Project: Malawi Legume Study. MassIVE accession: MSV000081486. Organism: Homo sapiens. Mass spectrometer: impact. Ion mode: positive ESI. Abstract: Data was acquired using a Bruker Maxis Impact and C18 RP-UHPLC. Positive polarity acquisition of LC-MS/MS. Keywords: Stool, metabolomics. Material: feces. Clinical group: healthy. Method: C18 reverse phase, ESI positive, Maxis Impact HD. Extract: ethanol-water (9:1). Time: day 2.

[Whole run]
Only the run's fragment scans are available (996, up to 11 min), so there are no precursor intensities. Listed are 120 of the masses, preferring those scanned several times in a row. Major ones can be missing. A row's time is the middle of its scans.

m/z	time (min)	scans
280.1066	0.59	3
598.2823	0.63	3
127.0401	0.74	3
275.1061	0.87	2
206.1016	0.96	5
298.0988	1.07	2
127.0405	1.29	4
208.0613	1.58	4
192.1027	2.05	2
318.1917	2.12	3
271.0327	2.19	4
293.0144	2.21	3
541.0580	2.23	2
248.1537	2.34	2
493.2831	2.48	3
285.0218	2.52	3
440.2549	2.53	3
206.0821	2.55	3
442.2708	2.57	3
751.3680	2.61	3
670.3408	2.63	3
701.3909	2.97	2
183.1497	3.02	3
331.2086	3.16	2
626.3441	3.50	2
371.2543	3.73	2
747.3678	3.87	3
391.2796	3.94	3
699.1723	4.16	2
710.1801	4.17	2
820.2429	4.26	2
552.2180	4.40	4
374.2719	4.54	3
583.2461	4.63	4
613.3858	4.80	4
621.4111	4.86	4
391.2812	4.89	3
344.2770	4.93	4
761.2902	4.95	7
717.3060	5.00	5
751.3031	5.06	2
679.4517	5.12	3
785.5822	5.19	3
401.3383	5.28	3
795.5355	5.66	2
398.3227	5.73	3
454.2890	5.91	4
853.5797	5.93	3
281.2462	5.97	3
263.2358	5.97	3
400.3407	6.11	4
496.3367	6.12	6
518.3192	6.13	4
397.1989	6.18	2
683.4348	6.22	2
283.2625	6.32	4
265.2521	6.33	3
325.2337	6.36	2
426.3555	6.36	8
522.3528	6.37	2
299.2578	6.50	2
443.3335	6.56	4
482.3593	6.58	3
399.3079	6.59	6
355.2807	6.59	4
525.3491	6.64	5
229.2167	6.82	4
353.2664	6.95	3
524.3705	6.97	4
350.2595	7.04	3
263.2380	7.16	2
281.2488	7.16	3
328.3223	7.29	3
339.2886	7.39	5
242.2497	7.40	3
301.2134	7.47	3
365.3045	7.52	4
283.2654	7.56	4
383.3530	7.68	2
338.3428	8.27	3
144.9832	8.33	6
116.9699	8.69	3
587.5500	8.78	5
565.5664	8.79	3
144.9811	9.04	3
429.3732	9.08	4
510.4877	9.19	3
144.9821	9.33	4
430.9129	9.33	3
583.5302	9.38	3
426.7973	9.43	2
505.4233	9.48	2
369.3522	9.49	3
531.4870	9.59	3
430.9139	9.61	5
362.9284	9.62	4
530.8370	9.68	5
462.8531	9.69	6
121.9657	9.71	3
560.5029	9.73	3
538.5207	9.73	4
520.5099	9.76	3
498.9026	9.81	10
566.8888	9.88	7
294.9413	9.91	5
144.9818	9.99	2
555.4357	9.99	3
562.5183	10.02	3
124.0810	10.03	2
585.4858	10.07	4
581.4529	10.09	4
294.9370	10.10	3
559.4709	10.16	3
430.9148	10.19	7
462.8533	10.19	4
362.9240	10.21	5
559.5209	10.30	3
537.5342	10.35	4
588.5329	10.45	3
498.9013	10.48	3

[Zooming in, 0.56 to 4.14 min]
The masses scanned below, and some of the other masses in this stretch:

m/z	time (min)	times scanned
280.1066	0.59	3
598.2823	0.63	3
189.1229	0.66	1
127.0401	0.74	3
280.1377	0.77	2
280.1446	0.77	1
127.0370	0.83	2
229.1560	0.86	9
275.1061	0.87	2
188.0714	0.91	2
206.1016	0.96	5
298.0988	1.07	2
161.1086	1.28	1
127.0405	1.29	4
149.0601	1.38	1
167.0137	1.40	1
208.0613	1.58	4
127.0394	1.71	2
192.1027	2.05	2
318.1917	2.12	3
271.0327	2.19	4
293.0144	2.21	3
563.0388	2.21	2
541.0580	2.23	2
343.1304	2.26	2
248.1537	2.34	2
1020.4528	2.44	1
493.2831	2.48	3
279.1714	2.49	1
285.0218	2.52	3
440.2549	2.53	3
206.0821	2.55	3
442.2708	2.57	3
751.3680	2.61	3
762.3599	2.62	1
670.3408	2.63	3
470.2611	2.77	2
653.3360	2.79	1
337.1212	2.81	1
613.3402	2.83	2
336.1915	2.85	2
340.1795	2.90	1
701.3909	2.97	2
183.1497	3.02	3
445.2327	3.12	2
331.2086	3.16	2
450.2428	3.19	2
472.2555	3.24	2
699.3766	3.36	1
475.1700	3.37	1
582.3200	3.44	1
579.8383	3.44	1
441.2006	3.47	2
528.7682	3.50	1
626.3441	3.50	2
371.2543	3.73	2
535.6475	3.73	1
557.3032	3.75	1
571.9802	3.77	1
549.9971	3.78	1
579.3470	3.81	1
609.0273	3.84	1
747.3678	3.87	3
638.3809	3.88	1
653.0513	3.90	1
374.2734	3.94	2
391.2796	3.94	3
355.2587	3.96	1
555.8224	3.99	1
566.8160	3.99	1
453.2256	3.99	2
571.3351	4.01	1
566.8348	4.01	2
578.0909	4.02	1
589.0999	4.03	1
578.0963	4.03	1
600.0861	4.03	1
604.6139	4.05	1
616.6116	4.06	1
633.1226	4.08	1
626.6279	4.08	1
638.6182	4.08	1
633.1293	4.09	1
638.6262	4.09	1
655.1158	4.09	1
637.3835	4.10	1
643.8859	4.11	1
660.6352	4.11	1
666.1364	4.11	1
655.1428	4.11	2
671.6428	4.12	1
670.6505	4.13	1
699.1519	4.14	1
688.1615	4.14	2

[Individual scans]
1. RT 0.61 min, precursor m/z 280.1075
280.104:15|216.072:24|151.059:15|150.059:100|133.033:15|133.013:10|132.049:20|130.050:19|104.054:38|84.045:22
By mass alone: 130.050 C5H8NO3+, 84.045 C4H6NO+. Possible markers: 84.045 (glutamate or glutamine fragment).

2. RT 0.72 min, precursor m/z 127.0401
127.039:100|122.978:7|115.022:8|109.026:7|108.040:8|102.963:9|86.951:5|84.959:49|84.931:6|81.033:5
Ion formula probably C6H7O3+.

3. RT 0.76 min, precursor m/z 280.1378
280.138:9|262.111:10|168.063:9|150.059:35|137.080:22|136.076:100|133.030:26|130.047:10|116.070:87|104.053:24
Ranked ion formulas (unconfirmed): C15H22NO2S+ 0.29. By mass alone: 116.070 C5H10NO2+.

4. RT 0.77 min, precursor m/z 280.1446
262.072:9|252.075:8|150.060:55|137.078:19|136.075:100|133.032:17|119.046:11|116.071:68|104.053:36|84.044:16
Ion formula probably C17H18N3O+.

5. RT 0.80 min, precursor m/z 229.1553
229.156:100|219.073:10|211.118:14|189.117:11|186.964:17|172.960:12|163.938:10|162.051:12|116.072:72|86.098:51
Tentatively H-Ile-Pro-OH, CCC(C)C(N)C(=O)N1CCCC1C(=O)O or a related isomer (C11H20N2O3, [M+H]+).

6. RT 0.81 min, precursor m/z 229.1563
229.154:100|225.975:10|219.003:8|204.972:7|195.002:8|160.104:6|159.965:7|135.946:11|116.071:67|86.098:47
Ion C11H21N2O3+, likely [M+H]+ of C11H20N2O3; structure open. This scan alone may not settle the call. (p = 0.90).
Candidates for C11H20N2O3 [M+H]+, with the chance of each:
  H-Ile-Pro-OH, CCC(C)C(N)C(=O)N1CCCC1C(=O)O 0.16
  Leucylproline, CC(C)CC(N)C(=O)N1CCCC1C(=O)O 0.11
  not listed 0.73
Assigned peaks:
  229.154: C11H21N2O3+ precursor
  116.071: C5H10NO2+ (loss of C6H11NO)
  86.098: C5H12N+ (loss of C6H9NO3)

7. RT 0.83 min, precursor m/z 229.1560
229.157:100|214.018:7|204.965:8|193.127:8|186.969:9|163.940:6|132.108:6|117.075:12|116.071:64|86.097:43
Ranked ion formulas (unconfirmed): C11H21N2O3+ 0.20. By mass alone: 116.071 C5H10NO2+, 86.097 C5H12N+. Possible markers: 86.097 (leucine or isoleucine immonium).

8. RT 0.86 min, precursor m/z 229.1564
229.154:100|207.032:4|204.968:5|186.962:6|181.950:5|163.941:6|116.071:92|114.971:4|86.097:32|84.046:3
Ion formula probably C11H21N2O3+. (p = 0.56). Class: Carboxylic acids and derivatives.
Candidates for C11H20N2O3 [M+H]+, with the chance of each:
  H-Ile-Pro-OH, CCC(C)C(N)C(=O)N1CCCC1C(=O)O 0.16
  not listed 0.84
Assigned peaks:
  229.154: C11H21N2O3+ precursor
  116.071: C5H10NO2+ (loss of C6H11NO)
  86.097: C5H12N+ (loss of C6H9NO3)

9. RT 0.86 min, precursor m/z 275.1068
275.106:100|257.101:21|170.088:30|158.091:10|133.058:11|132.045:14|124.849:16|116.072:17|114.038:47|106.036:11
Composition C11H19N2O4S+; not identified further. This scan alone may not settle the call.

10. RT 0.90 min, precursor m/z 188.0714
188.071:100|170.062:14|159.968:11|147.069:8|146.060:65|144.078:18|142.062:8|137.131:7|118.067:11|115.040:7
Composition C11H10NO2+; not identified further.

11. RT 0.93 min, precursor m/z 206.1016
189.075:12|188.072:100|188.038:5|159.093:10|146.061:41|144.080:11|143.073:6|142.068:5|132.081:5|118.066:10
By mass alone: 132.081 C9H10N+, 118.066 C8H8N+.

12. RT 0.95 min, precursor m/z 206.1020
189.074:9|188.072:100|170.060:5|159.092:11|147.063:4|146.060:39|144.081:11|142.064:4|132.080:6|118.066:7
By mass alone: 144.081 C10H10N+, 118.066 C8H8N+.

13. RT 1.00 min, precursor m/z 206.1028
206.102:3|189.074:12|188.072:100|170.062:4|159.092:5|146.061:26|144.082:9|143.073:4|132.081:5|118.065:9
No confident match or formula.

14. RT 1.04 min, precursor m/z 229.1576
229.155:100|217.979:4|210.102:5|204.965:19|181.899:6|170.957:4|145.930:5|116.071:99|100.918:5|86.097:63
No confident match or formula.

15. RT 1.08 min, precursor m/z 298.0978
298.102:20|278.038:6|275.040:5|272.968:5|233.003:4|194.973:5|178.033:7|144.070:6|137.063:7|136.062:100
[M+H]+ of C11H15N5O3S; best candidate, uncertain: 5'-methylthioadenosine, CSCC1OC(n2cnc3c(N)ncnc32)C(O)C1O. (p = 0.58).
Candidates for C11H15N5O3S [M+H]+, with the chance of each:
  5'-methylthioadenosine, CSCC1OC(n2cnc3c(N)ncnc32)C(O)C1O 0.58
  not listed 0.42
Assigned peaks:
  178.033: C9H8NOS+ (loss of C2H8N4O2)
  136.062: C5H6N5+ (loss of C6H10O3S)

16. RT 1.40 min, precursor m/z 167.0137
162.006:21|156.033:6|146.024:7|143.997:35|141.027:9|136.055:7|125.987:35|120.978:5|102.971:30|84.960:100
Likely inorganic or metal-containing ion. (p = 0.80)

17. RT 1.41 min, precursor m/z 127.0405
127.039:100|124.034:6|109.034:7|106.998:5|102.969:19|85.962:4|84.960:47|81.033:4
Likely inorganic or metal-containing ion. (p = 0.80)

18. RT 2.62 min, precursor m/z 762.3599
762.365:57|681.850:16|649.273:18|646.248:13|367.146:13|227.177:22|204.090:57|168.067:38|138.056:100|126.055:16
Ion formula probably C29H56N5O18+. This scan alone may not settle the call. (p = 0.76).
Candidates for C29H52N4O18 [M+NH4]+, with the chance of each:
  CC(=O)NC1C(O)OC(CO)C(OC2CC(CO)C(OC3OC(CO)C(OC4OC(CO)C(O)C(O)C4N)C(O)C3NC(C)=O)C(O)C2N)C1O 0.11
  not listed 0.89
Assigned peaks:
  762.365: C29H56N5O18+ precursor
  649.273: C23H45N4O17+ (loss of C6H11NO)
  227.177: C12H23N2O2+
  168.067: C8H10NO3+
  138.056: C7H8NO2+
  126.055: C6H8NO2+

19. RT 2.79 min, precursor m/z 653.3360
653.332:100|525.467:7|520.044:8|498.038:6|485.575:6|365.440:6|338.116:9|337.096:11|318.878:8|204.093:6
Ion formula probably C28H54NaO15+. Another ion of the same compound would help confirm this.

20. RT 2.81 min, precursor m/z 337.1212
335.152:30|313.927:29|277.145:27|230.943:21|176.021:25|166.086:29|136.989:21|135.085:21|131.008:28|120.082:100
By mass alone: 120.082 C8H10N+. Possible markers: 120.082 (phenylalanine immonium).

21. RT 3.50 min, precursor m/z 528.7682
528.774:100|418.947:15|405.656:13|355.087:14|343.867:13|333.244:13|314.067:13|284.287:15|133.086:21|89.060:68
By mass alone: 89.060 C4H9O2+. Possible markers: 89.060 (polyethylene glycol unit).

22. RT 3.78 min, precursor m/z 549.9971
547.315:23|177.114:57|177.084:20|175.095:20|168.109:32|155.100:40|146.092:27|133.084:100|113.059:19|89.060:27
By mass alone: 89.060 C4H9O2+. Possible markers: 89.060 (polyethylene glycol unit).

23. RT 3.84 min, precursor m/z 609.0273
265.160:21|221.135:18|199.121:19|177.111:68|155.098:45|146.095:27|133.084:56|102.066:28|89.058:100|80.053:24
By mass alone: 102.066 C3H8N3O+.

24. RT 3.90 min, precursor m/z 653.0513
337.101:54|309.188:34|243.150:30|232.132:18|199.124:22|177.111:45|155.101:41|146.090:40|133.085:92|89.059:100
By mass alone: 89.059 C4H9O2+. Possible markers: 89.059 (polyethylene glycol unit).

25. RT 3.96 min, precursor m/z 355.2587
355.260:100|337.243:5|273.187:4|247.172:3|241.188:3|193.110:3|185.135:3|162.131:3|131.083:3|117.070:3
Ion formula probably C22H36NaO2+. This scan alone may not settle the call.

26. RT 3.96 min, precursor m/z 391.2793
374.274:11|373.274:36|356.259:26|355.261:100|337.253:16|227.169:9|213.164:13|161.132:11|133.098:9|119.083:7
By mass alone: 161.132 C12H17+.

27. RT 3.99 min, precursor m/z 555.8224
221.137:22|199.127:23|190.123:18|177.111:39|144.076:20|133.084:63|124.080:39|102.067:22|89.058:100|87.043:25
By mass alone: 144.076 C5H10N3O2+.

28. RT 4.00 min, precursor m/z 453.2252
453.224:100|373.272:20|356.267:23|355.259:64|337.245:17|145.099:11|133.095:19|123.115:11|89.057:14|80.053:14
Not annotated.

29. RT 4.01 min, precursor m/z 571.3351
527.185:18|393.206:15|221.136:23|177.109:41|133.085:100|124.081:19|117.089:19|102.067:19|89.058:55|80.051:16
Ion formula probably C30H48N2NaO7+. Another ion of the same compound would help confirm this.

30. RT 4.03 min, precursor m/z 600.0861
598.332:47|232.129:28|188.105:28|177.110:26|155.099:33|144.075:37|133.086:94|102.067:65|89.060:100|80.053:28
By mass alone: 89.060 C4H9O2+. Possible markers: 89.060 (polyethylene glycol unit).

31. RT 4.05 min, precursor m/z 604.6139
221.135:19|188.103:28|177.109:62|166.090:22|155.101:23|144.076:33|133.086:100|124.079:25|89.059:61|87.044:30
By mass alone: 144.076 C5H10N3O2+, 89.059 C4H9O2+, 87.044 C4H7O2+. Possible markers: 89.059 (polyethylene glycol unit).

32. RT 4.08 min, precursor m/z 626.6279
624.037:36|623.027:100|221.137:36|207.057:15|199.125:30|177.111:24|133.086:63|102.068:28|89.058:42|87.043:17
By mass alone: 87.043 C4H7O2+.

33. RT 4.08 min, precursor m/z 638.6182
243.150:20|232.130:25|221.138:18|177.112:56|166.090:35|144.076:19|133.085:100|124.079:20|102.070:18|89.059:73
By mass alone: 144.076 C5H10N3O2+, 89.059 C4H9O2+. Possible markers: 89.059 (polyethylene glycol unit).

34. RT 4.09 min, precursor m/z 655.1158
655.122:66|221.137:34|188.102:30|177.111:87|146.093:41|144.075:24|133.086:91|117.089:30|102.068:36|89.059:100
By mass alone: 89.059 C4H9O2+. Possible markers: 89.059 (polyethylene glycol unit).

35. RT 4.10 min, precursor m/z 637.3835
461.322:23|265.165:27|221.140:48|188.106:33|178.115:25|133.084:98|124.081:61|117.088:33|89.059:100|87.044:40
Ion formula probably C31H57O13+. This scan alone may not settle the call. Some main peaks are unassigned, so the spectrum may be mixed.

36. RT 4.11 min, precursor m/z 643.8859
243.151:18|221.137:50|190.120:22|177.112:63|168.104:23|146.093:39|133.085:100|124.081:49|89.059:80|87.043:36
By mass alone: 89.059 C4H9O2+, 87.043 C4H7O2+. Possible markers: 89.059 (polyethylene glycol unit).

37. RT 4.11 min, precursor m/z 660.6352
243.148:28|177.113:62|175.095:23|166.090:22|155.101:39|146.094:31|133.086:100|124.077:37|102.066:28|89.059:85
By mass alone: 102.066 C3H8N3O+, 89.059 C4H9O2+. Possible markers: 89.059 (polyethylene glycol unit).

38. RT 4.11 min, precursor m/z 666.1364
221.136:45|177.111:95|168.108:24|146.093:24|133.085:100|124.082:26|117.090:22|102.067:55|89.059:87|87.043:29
By mass alone: 89.059 C4H9O2+, 87.043 C4H7O2+. Possible markers: 89.059 (polyethylene glycol unit).

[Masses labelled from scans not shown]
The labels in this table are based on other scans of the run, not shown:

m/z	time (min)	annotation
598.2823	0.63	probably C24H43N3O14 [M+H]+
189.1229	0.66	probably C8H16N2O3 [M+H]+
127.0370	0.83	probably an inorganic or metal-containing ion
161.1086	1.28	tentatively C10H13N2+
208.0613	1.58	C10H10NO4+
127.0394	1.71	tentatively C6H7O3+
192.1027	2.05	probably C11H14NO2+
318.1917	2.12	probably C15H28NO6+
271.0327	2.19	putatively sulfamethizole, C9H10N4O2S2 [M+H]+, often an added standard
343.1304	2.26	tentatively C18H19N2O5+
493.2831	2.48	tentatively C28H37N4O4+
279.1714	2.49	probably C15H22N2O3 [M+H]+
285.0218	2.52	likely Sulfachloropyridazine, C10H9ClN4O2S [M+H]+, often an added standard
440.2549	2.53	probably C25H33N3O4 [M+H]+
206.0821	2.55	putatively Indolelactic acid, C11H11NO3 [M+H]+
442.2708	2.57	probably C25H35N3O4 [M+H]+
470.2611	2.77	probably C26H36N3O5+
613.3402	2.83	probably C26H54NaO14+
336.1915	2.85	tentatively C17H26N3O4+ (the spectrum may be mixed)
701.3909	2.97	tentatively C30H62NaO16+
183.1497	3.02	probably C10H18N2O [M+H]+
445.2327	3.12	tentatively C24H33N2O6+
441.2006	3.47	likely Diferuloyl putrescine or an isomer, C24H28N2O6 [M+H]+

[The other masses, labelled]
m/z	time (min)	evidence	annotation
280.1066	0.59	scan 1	unlabelled
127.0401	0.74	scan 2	tentatively C6H7O3+
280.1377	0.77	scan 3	unlabelled
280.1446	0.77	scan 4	tentatively C17H18N3O+
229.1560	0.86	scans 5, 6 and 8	tentatively H-Ile-Pro-OH or an isomer, C11H20N2O3 [M+H]+
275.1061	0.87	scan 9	probably C11H19N2O4S+
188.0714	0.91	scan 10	probably C11H10NO2+
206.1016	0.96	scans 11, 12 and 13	unlabelled
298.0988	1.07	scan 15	tentatively 5'-methylthioadenosine, C11H15N5O3S [M+H]+
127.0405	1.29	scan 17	probably an inorganic or metal-containing ion
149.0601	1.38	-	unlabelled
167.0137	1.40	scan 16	probably an inorganic or metal-containing ion
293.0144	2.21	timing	probably [M+Na]+ of the molecule that gives 271.0327 (putatively sulfamethizole), often an added standard
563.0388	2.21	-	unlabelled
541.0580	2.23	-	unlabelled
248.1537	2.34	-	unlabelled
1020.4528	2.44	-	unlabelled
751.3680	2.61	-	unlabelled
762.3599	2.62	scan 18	tentatively C29H56N5O18+
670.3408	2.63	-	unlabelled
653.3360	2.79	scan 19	tentatively C28H54NaO15+
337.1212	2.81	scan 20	unlabelled
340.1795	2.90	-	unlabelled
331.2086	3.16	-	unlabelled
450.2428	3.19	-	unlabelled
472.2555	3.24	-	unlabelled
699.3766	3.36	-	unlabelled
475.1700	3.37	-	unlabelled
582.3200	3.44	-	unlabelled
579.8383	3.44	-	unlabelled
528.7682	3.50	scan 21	unlabelled
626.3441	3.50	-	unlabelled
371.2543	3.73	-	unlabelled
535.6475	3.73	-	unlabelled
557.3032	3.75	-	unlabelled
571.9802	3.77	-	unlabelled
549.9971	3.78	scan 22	unlabelled
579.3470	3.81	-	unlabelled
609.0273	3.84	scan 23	unlabelled
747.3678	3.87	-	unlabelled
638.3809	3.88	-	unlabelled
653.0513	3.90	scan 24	unlabelled
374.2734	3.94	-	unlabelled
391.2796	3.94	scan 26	unlabelled
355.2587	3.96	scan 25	tentatively C22H36NaO2+
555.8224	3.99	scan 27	unlabelled
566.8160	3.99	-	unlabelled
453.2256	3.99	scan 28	unlabelled
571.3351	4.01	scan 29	tentatively C30H48N2NaO7+
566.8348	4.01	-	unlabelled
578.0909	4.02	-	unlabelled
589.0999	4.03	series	likely a PEG-type polymer or detergent, one of a series with steps of C2H4O
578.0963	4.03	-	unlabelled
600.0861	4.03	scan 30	unlabelled
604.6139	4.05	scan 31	unlabelled
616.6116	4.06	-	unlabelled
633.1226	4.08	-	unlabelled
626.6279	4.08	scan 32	unlabelled
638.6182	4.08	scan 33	unlabelled
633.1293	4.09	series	likely a PEG-type polymer or detergent, one of a series with steps of C2H4O
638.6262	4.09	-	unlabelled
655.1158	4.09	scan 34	unlabelled
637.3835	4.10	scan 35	tentatively C31H57O13+ (the spectrum may be mixed)
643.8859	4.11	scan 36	unlabelled
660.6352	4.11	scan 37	unlabelled
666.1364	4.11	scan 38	unlabelled
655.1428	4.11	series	likely a PEG-type polymer or detergent, one of a series with steps of C2H4O
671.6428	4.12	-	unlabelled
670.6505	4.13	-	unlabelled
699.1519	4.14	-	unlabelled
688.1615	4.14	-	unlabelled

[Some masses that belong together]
- At 2.19 min, 2 masses probably come from one molecule, putatively sulfamethizole (C9H10N4O2S2), often an added standard: 271.0327 [M+H]+ and 293.0144 [M+Na]+.